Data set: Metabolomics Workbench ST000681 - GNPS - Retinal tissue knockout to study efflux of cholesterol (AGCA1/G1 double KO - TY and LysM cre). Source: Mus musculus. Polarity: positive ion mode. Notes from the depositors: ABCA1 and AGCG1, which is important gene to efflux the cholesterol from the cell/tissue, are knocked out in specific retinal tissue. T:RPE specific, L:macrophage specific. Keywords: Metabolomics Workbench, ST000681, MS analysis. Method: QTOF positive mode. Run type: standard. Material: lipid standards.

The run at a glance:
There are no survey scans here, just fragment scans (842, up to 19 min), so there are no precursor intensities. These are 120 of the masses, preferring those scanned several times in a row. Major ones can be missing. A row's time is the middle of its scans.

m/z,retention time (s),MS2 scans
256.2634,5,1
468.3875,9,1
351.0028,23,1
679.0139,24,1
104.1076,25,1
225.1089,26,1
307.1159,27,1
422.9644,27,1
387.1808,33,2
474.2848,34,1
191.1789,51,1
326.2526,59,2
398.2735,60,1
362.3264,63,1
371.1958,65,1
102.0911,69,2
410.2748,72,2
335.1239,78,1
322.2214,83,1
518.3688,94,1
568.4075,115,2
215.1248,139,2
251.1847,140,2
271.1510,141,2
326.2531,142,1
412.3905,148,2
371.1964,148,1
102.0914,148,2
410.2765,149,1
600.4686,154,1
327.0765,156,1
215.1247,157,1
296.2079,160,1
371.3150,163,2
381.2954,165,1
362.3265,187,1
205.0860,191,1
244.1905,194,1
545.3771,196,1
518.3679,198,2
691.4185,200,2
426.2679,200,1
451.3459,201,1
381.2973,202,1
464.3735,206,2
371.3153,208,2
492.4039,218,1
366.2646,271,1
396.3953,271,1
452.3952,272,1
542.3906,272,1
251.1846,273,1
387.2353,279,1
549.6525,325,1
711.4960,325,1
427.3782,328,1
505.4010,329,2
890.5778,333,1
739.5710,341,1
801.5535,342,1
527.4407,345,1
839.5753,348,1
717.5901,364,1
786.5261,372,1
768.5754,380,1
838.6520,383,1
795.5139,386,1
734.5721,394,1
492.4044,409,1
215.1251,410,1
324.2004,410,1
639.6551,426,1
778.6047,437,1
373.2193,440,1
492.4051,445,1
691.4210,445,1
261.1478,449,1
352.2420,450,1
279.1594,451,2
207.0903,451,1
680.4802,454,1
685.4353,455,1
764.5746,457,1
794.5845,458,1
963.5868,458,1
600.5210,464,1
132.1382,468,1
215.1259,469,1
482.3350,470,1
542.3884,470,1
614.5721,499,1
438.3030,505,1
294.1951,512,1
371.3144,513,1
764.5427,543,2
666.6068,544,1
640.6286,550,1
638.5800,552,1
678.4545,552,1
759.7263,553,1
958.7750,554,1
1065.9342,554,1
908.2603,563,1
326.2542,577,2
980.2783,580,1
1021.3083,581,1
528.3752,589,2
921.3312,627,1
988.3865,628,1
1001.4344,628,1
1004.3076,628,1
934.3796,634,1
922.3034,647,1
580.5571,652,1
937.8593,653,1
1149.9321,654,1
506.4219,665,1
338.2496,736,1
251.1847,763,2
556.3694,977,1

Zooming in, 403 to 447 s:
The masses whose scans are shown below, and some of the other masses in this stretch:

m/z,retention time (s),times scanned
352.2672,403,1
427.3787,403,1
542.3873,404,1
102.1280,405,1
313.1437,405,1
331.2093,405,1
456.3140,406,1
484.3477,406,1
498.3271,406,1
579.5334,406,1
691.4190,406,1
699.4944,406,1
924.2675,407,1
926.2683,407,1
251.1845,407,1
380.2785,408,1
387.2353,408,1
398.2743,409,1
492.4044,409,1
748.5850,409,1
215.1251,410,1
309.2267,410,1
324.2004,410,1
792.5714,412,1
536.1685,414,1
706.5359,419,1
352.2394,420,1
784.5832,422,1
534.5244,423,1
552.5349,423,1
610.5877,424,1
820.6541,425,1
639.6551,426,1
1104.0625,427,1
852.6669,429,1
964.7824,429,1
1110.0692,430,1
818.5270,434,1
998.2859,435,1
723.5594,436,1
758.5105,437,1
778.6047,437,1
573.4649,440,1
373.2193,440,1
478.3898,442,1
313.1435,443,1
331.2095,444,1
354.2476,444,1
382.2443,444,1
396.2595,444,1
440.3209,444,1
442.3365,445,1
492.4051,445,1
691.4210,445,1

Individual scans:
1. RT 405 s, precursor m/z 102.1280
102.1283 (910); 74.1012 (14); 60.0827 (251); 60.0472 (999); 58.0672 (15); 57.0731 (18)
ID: Tentative composition C6H16N+. Much of the strong signal is not assigned to this ion.

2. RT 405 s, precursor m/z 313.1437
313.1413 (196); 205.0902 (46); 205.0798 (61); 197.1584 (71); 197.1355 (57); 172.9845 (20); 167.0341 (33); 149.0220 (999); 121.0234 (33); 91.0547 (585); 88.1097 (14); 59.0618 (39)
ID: Ion formula C19H21O4+; adduct and structure open. This scan alone may not settle the call.

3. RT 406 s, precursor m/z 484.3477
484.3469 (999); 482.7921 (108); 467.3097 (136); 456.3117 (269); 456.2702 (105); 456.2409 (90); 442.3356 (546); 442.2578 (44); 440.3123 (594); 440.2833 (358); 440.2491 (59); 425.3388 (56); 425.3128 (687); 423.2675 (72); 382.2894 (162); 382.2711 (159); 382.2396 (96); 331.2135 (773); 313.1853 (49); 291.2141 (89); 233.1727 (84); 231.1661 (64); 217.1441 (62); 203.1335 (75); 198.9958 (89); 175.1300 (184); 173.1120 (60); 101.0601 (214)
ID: Mass differences fit C2H2O to 442.3356. Small ions: 101.0601 C5H9O2+. Formula: undetermined. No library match.

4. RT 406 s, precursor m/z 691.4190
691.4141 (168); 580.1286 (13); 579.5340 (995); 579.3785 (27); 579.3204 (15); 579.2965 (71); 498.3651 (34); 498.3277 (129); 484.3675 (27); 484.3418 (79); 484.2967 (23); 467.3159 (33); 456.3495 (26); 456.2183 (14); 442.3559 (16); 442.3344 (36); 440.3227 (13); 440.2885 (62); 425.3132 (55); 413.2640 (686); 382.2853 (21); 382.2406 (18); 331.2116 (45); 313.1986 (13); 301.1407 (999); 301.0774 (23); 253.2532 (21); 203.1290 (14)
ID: Tentative composition C40H60NaO8+. (p = 0.68).
Peak formulas, by exact mass:
- 301.1407 = C16H22NaO4+
- 331.2116 = C17H31O6+
- 413.2640 = C24H38NaO4+
- 691.4141 = precursor

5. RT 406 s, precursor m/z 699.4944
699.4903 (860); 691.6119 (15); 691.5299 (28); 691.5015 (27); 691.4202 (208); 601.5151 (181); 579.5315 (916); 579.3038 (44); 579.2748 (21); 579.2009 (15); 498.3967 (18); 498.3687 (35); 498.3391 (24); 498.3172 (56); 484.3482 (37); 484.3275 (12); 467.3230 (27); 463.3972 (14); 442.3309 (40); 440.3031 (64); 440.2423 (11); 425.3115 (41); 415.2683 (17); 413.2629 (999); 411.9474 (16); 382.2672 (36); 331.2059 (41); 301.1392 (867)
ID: Tentative composition C37H73NaO8P+. This scan alone may not settle the call. (p = 0.69).
Peak formulas, by exact mass:
- 579.5315 = C35H72NaO4+
- 601.5151 = C37H70NaO4+
- 699.4903 = precursor

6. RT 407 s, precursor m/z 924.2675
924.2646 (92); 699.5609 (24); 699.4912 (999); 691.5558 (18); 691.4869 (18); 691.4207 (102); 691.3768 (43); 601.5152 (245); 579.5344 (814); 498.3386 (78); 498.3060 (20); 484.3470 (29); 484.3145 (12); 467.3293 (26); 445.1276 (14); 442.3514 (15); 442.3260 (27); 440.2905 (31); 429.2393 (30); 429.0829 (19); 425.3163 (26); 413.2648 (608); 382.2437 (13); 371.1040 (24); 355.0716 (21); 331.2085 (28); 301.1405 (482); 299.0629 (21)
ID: Likely siloxane background ion. This scan alone may not settle the call. (p = 0.93)

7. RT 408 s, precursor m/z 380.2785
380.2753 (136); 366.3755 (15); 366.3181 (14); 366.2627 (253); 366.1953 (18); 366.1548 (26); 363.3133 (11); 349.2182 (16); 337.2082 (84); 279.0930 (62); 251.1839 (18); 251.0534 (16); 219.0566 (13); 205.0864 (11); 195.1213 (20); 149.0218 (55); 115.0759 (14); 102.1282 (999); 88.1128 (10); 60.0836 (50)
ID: Candidate ion formulas, none certain: C22H38NO4+ 0.67. Assuming C22H38NO4+: assigned product ions: 366.2627 C21H36NO4+, 102.1282 C6H16N+. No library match.

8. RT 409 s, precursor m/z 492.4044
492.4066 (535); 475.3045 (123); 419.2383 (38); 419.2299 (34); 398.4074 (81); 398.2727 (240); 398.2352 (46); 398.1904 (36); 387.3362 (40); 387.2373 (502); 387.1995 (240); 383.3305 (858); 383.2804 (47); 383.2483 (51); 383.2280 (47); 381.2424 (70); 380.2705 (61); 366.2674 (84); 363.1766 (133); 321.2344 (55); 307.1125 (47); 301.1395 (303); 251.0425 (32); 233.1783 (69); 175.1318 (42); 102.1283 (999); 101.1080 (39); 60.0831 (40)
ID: Tentative composition C30H54NO4+. (p = 0.63).
Peak formulas, by exact mass:
- 102.1283 = C6H16N+
- 175.1318 = C9H19O3+
- 383.3305 = C27H43O+
- 492.4066 = precursor

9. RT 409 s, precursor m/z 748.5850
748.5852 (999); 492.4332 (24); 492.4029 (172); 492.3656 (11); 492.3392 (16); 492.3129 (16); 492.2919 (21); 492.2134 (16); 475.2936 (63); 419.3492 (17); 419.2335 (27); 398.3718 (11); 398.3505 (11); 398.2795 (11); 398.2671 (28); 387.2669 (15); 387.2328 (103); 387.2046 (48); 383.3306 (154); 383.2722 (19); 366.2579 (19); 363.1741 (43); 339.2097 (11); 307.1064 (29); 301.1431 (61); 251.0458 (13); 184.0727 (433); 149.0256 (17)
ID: Fragments are those of a phosphatidylcholine. Mass fits PC 33:0, C41H82NO8P, as [M+H]+.
Peak formulas, by exact mass:
- 184.0727 = C5H15NO4P+
- 301.1431 = C18H21O4+
- 383.3306 = C27H43O+
- 748.5852 = precursor

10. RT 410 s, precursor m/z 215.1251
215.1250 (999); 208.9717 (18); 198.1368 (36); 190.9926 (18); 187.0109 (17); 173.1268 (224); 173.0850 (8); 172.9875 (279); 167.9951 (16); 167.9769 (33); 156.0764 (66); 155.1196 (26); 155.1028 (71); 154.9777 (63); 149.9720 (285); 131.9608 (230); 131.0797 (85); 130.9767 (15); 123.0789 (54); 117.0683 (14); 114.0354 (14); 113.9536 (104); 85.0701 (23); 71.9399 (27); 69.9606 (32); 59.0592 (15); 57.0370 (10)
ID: Mass differences fit C2H4O2 to 155.1028. Small ions: 156.0764 C6H10N3O2+. Formula: undetermined. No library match.

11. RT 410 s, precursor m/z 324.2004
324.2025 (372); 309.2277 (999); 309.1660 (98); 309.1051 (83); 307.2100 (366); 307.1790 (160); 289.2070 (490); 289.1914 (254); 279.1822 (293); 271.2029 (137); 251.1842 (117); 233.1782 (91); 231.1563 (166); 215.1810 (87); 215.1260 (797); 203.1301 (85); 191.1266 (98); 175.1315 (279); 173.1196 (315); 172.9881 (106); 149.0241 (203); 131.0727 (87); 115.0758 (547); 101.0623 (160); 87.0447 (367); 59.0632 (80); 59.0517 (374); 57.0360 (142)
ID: Small ions: 115.0758 C6H11O2+, 87.0447 C4H7O2+. Formula: undetermined. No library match.

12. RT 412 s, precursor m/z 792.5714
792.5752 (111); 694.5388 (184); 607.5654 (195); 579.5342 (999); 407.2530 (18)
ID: A weak lead: PS 36:0, C42H82NO10P, [M+H]+. (p = 0.53).
Peak formulas, by exact mass:
- 579.5342 = C37H71O4+
- 607.5654 = C39H75O4+
- 694.5388 = C37H77NO8P+
- 792.5752 = precursor

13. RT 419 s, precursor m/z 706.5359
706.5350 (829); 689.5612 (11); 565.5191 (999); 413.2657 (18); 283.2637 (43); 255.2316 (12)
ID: phosphatidylethanolamine; PE 33:0; C38H76NO8P; [M+H]+. Only the total of carbons and double bonds is known.
Peak formulas, by exact mass:
- 283.2637 = C18H35O2+
- 565.5191 = C36H69O4+
- 706.5350 = precursor

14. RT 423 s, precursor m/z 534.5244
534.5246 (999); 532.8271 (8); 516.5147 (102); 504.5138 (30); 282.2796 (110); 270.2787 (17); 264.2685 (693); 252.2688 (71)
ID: Ion formula C35H68NO2+; adduct and structure open. (p = 1.00). Likely class: Sphingolipids.
Peak formulas, by exact mass:
- 252.2688 = C17H34N+
- 264.2685 = C18H34N+
- 282.2796 = C18H36NO+
- 504.5138 = C34H66NO+
- 516.5147 = C35H66NO+
- 534.5246 = precursor

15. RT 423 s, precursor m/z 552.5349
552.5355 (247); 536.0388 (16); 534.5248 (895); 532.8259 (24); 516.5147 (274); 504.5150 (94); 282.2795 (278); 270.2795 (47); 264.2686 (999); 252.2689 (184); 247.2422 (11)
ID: Cer 18:1;O2/17:0, C35H69NO3, [M+H]+; ceramide by its class-specific fragments.
Peak formulas, by exact mass:
- 252.2689 = C17H34N+
- 264.2686 = C18H34N+
- 270.2795 = C17H36NO+
- 282.2795 = C18H36NO+
- 504.5150 = C34H66NO+
- 516.5147 = C35H66NO+
- 534.5248 = C35H68NO2+
- 552.5355 = precursor

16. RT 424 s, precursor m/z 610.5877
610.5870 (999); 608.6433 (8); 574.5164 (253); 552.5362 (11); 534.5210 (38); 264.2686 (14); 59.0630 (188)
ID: Likely inorganic or metal-containing ion. (p = 0.80)

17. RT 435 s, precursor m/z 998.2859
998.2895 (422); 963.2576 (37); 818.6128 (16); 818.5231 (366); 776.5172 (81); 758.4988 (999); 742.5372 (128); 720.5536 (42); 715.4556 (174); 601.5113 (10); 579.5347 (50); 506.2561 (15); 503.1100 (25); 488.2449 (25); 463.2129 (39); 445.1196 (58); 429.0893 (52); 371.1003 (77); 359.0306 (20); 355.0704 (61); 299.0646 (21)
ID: Likely siloxane background ion. This scan alone may not settle the call. (p = 0.93)

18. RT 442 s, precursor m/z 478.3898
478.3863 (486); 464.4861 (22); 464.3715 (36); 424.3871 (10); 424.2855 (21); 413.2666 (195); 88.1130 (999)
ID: Tentative composition C29H52NO4+. This scan alone may not settle the call. (p = 0.77).
Peak formulas, by exact mass:
- 88.1130 = C5H14N+
- 478.3863 = precursor

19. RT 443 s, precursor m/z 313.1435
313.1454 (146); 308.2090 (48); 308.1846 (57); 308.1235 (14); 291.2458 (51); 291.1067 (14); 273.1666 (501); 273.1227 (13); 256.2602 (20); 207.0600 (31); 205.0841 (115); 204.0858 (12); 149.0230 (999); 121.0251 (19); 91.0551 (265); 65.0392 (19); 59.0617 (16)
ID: [M+H]+ of C19H20O4; probably Benzyl butyl phthalate, CCCCOC(=O)c1ccccc1C(=O)OCc1ccccc1 or a near isomer. This scan alone may not settle the call. (p = 0.73).
Candidates for C19H20O4 [M+H]+, with the chance of each:
- 0.35 Benzyl butyl phthalate, CCCCOC(=O)c1ccccc1C(=O)OCc1ccccc1
- 0.06 1-O-butyl 2-O-(3-methylphenyl) benzene-1,2-dicarboxylate, CCCCOC(=O)c1ccccc1C(=O)Oc1cccc(C)c1
- 0.03 1-O-butyl 2-O-(2-methylphenyl) benzene-1,2-dicarboxylate, CCCCOC(=O)c1ccccc1C(=O)Oc1ccccc1C
- 0.56 something else
Peak formulas, by exact mass:
- 149.0230 = C8H5O3+
- 313.1454 = precursor

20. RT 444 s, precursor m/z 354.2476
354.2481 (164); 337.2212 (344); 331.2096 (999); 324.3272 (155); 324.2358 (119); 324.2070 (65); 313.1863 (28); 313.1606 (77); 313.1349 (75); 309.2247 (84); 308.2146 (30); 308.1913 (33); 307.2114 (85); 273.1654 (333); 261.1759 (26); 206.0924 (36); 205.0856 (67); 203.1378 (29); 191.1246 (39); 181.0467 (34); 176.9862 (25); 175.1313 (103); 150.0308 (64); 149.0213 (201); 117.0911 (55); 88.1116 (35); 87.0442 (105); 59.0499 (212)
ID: Tentative composition C16H36NO7+. This scan alone may not settle the call. Much of the strong signal is not assigned to this ion.

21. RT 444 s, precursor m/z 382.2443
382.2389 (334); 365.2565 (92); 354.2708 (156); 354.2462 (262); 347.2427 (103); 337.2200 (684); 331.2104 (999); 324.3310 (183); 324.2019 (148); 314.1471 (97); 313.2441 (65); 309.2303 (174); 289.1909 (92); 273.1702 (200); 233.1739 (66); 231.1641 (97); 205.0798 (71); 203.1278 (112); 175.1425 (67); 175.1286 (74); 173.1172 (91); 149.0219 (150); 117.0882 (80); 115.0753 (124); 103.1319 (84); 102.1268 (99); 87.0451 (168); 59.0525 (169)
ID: Small ions: 173.1172 C9H17O3+, 115.0753 C6H11O2+, 102.1268 C6H16N+. Candidate ion formulas, none certain: C17H36NO8+ 0.20. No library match.

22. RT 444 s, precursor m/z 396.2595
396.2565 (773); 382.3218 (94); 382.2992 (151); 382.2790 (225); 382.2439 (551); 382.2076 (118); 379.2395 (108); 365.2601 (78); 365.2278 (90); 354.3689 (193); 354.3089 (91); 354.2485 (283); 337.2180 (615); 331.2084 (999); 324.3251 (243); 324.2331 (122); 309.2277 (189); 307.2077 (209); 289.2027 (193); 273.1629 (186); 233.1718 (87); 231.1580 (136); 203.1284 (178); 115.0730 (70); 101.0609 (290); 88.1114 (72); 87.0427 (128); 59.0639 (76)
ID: Mass differences fit C2H2O to 354.2485. Small ions: 88.1114 C5H14N+. Formula: undetermined. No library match.

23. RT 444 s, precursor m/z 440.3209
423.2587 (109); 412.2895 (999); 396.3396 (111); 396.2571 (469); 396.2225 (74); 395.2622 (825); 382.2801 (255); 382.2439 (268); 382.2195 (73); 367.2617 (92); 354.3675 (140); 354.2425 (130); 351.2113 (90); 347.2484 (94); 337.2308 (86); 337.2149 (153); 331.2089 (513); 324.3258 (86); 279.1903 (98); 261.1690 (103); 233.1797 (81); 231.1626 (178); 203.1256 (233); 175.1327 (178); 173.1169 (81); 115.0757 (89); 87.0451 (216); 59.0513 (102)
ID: Mass differences fit C2H4 to 412.2895, C2H7N to 395.2622. Small ions: 115.0757 C6H11O2+. Formula: undetermined. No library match.

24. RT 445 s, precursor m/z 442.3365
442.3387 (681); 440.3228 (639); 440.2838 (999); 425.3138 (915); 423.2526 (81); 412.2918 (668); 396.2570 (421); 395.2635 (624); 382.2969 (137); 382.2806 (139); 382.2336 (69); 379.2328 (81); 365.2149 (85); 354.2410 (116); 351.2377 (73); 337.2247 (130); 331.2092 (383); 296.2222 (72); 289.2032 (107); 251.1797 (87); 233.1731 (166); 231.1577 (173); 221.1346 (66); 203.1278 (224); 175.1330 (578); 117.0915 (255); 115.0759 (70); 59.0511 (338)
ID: Tentative composition C21H48NO8+.

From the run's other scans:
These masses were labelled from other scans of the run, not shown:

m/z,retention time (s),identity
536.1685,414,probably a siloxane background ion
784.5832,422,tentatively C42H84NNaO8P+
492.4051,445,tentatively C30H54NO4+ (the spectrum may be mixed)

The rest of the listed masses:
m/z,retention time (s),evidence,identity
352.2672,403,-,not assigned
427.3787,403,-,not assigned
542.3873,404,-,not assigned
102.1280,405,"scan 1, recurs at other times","tentatively C6H16N+ (the spectrum may be mixed) (perhaps background, or a peak's tail)"
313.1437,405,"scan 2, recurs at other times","probably C19H21O4+ (perhaps background, or a peak's tail)"
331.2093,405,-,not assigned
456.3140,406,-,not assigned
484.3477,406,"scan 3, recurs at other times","not assigned (perhaps background, or a peak's tail)"
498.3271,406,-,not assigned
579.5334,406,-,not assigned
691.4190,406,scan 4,tentatively C40H60NaO8+
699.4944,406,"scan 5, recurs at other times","tentatively C37H73NaO8P+ (perhaps background, or a peak's tail)"
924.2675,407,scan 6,probably a siloxane background ion
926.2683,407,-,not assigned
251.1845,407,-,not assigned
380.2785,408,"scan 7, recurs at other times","not assigned (perhaps background, or a peak's tail)"
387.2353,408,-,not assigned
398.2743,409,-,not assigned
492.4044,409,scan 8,tentatively C30H54NO4+
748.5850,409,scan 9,"PC 33:0, C41H82NO8P [M+H]+"
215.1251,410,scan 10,not assigned
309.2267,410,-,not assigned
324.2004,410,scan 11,not assigned
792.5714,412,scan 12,"tentatively PS 36:0, C42H82NO10P [M+H]+"
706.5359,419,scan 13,"PE 33:0, C38H76NO8P [M+H]+"
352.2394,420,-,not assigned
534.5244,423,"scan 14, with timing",probably [M+H-H2O]+ of the molecule that gives 552.5349 (Cer 18:1;O2/17:0)
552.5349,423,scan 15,"Cer 18:1;O2/17:0, C35H69NO3 [M+H]+"
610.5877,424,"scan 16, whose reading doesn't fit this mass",not assigned
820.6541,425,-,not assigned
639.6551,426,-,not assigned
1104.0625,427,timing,probably [2M+H]+ of the molecule that gives 552.5349 (Cer 18:1;O2/17:0)
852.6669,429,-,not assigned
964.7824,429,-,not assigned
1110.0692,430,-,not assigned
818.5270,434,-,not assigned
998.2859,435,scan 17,probably a siloxane background ion
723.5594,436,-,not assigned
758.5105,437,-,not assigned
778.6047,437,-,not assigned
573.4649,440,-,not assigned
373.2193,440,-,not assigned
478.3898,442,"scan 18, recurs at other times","tentatively C29H52NO4+ (perhaps background, or a peak's tail)"
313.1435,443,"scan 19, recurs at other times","likely Benzyl butyl phthalate or an isomer, C19H20O4 [M+H]+, usually a lab contaminant (perhaps background, or a peak's tail)"
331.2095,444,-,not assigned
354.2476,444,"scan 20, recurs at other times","tentatively C16H36NO7+ (the spectrum may be mixed) (perhaps background, or a peak's tail)"
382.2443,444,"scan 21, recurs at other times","not assigned (perhaps background, or a peak's tail)"
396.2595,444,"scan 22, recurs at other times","not assigned (perhaps background, or a peak's tail)"
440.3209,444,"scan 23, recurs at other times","not assigned (perhaps background, or a peak's tail)"
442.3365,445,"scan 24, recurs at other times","tentatively C21H48NO8+ (perhaps background, or a peak's tail)"
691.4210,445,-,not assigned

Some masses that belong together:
- At 423 s, 3 masses probably come from one molecule, Cer 18:1;O2/17:0 (C35H69NO3): 552.5349 [M+H]+, 534.5244 [M+H-H2O]+ and 1104.0625 [2M+H]+.